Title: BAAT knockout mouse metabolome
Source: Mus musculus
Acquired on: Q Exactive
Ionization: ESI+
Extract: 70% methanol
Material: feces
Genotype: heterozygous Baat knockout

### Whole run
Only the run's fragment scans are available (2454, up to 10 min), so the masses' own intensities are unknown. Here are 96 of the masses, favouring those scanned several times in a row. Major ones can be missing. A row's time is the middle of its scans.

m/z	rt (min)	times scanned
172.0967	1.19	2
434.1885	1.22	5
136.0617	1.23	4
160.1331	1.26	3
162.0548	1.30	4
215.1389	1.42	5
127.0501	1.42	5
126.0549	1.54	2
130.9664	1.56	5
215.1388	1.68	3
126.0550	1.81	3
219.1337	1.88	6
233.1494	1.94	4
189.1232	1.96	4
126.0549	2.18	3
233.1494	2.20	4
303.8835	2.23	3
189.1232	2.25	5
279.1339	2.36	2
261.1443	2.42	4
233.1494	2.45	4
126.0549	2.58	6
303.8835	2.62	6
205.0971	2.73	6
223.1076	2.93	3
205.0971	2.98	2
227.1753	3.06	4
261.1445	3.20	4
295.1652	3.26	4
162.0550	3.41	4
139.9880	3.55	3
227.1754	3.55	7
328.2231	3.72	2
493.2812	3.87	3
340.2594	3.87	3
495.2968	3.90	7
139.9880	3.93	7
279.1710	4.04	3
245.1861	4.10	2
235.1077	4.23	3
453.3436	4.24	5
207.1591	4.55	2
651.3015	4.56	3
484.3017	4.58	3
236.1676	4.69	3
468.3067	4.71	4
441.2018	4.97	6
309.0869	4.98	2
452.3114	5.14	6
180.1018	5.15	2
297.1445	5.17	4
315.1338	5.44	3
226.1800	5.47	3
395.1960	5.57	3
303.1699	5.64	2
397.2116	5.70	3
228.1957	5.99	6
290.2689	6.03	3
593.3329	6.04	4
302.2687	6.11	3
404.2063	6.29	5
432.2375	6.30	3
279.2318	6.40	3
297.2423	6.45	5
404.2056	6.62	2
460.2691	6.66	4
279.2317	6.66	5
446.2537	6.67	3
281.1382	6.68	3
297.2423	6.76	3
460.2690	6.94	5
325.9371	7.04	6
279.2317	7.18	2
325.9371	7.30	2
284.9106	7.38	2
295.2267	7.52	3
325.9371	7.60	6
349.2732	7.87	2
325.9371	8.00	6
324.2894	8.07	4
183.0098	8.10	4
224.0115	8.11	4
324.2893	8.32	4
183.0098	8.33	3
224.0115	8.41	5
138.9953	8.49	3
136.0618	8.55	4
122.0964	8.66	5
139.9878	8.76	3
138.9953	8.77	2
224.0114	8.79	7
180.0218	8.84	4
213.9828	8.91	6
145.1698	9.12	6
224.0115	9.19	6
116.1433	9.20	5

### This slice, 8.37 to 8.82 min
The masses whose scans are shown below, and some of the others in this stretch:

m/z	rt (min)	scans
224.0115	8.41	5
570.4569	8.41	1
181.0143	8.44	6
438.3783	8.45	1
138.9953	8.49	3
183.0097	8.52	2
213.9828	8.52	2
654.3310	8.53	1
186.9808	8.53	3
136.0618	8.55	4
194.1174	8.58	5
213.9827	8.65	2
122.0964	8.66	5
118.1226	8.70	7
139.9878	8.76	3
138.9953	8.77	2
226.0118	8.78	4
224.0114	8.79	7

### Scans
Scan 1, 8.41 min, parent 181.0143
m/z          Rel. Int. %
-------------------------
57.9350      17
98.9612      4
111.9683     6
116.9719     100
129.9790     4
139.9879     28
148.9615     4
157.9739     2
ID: Likely inorganic or metal-containing ion. Estimated probability 0.80.

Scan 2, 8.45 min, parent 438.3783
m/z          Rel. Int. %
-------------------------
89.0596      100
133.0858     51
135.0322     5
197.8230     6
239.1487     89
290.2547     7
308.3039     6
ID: Ion C23H52NO6+, likely [M+NH4]+ of C23H48O6; structure open. Estimated probability 0.88. Class: Organooxygen compounds.
Peaks:
  239.1487 C10H23O6+
Chance of each structure for C23H48O6 [M+NH4]+:
  2-[2-[2-[2-(2-tridecoxyethoxy)ethoxy]ethoxy]ethoxy]ethanol, CCCCCCCCCCCCCOCCOCCOCCOCCOCCO, p=0.13
  CCCCCCCCCCCC(C)OCCOCCOCCOCCOCCO (in silico), p=0.08
  CCCCCCCC(CCCCC)OCCOCCOCCOCCOCCO, p=0.03
  something else, p=0.76

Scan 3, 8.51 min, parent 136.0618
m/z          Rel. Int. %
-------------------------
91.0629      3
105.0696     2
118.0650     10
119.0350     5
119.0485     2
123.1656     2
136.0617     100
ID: Ion formula probably C5H6N5+.

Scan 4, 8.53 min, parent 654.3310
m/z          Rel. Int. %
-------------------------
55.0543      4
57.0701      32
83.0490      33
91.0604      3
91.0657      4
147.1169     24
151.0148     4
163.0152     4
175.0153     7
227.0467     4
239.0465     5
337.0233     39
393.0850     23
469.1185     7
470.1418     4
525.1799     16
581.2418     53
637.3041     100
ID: [M+NH4]+ of C33H50O8P2; best candidate, uncertain: CC(C)(C)c1ccc(OP2(=O)OCC3(CO2)COP(=O)(Oc2ccc(C(C)(C)C)cc2C(C)(C)C)OC3)c(C(C)(C)C)c1. Estimated probability 0.51.
Peaks:
  637.3041 C33H51O8P2+
  581.2418 C29H43O8P2+
  525.1799 C25H35O8P2+
  469.1185 C21H27O8P2+
  393.0850 C15H23O8P2+
  337.0233 C11H15O8P2+
  239.0465 C11H12O4P+
  227.0467 C10H12O4P+
  175.0153 C6H8O4P+
  163.0152 C5H8O4P+
  151.0148 C4H8O4P+
  147.1169 C11H15+
  83.0490 C5H7O+
  57.0701 C4H9+
Chance of each structure for C33H50O8P2 [M+NH4]+:
  CC(C)(C)c1ccc(OP2(=O)OCC3(CO2)COP(=O)(Oc2ccc(C(C)(C)C)cc2C(C)(C)C)OC3)c(C(C)(C)C)c1, p=0.51
  something else, p=0.49

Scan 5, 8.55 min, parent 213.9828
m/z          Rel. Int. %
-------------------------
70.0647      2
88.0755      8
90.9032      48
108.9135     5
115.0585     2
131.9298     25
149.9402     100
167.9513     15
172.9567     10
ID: Likely inorganic or metal-containing ion. Estimated probability 0.80.

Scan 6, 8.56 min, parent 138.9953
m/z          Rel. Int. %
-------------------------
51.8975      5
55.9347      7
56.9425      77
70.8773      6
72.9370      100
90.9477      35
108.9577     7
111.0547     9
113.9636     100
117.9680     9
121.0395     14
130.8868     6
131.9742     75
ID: Likely inorganic or metal-containing ion. Estimated probability 0.80.

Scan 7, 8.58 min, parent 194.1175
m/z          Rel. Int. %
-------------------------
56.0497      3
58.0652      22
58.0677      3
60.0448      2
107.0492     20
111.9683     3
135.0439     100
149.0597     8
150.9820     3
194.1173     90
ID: [M]+ of C11H16NO2; best candidate, uncertain: (4-carboxyphenyl)methyl-trimethylazanium, C[N+](C)(C)Cc1ccc(C(=O)O)cc1. Estimated probability 0.57.
Peaks:
  194.1173 C11H16NO2+ (precursor)
  149.0597 C9H9O2+
  135.0439 C8H7O2+
  107.0492 C7H7O+
  58.0652 C3H8N+
Chance of each structure for C11H16NO2 [M]+:
  (4-carboxyphenyl)methyl-trimethylazanium, C[N+](C)(C)Cc1ccc(C(=O)O)cc1, p=0.57
  (3-carboxyphenyl)methyl-trimethylazanium, C[N+](C)(C)Cc1cccc(C(=O)O)c1, p=0.06
  something else, p=0.37

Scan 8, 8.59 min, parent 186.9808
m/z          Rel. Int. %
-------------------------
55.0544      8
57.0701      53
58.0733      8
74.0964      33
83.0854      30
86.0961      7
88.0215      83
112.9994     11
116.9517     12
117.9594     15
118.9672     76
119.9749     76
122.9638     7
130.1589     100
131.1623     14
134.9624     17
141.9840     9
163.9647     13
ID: Likely inorganic or metal-containing ion. This scan alone may not settle the call. Estimated probability 0.78.

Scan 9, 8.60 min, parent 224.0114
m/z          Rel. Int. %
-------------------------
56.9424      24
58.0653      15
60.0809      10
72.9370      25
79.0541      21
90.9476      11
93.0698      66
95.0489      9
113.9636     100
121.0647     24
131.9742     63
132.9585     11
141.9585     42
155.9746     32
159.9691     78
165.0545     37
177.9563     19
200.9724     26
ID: Likely inorganic or metal-containing ion. Estimated probability 0.80.

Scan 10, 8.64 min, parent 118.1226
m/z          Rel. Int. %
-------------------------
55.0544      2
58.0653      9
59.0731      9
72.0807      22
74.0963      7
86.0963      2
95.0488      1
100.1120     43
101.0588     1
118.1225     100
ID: [M+H]+ of C6H15NO; best candidate, uncertain: N,N-Diethylethanolamine, CCN(CC)CCO. Estimated probability 0.60. Class: Organonitrogen compounds.
Peaks:
  118.1225 C6H16NO+ (precursor)
  100.1120 C6H14N+
  86.0963 C5H12N+
  74.0963 C4H12N+
  72.0807 C4H10N+
  58.0653 C3H8N+
Chance of each structure for C6H15NO [M+H]+:
  N,N-Diethylethanolamine, CCN(CC)CCO, p=0.60
  something else, p=0.40

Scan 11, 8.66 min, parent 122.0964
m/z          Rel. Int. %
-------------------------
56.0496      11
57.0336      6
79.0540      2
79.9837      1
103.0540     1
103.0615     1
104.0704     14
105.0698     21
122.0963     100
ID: [M+H]+ of C8H11N; best candidate, uncertain: Phenethylamine, NCCc1ccccc1. Estimated probability 0.51.
Peaks:
  122.0963 C8H12N+ (precursor)
  105.0698 C8H9+
  79.0540 C6H7+
  56.0496 C3H6N+
Chance of each structure for C8H11N [M+H]+:
  Phenethylamine, NCCc1ccccc1, p=0.51
  something else, p=0.49

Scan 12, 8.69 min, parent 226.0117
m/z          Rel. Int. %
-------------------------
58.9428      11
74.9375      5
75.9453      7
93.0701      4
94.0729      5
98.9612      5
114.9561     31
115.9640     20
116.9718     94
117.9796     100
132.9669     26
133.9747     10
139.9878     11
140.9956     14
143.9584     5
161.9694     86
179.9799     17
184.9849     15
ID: Likely inorganic or metal-containing ion. Estimated probability 0.80.

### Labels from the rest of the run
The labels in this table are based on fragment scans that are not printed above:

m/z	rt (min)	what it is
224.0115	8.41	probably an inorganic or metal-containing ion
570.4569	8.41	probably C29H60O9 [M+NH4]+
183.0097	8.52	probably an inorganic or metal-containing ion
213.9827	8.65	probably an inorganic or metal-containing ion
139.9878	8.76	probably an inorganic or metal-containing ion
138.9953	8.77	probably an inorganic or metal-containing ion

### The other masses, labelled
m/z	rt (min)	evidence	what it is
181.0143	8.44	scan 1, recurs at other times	probably an inorganic or metal-containing ion (perhaps background, or a peak's tail)
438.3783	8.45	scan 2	probably C23H48O6 [M+NH4]+
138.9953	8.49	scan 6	probably an inorganic or metal-containing ion
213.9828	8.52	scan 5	probably an inorganic or metal-containing ion
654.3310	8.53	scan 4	tentatively CC(C)(C)c1ccc(OP2(=O)OCC3(CO2)COP(=O)(Oc2ccc(C(C)(C)C)cc2C(C)(C)C)OC3)c(C(C)(C)C)c1, C33H50O8P2 [M+NH4]+, usually a lab contaminant
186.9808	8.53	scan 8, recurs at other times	probably an inorganic or metal-containing ion (perhaps background, or a peak's tail)
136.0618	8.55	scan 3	tentatively C5H6N5+
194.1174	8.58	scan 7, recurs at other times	tentatively (4-carboxyphenyl)methyl-trimethylazanium, C11H16NO2 [M]+, usually a lab contaminant (perhaps background, or a peak's tail)
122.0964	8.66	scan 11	tentatively Phenethylamine, C8H11N [M+H]+
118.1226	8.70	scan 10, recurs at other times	tentatively N,N-Diethylethanolamine, C6H15NO [M+H]+, usually a lab contaminant (perhaps background, or a peak's tail)
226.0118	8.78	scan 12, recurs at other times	probably an inorganic or metal-containing ion (perhaps background, or a peak's tail)
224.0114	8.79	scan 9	probably an inorganic or metal-containing ion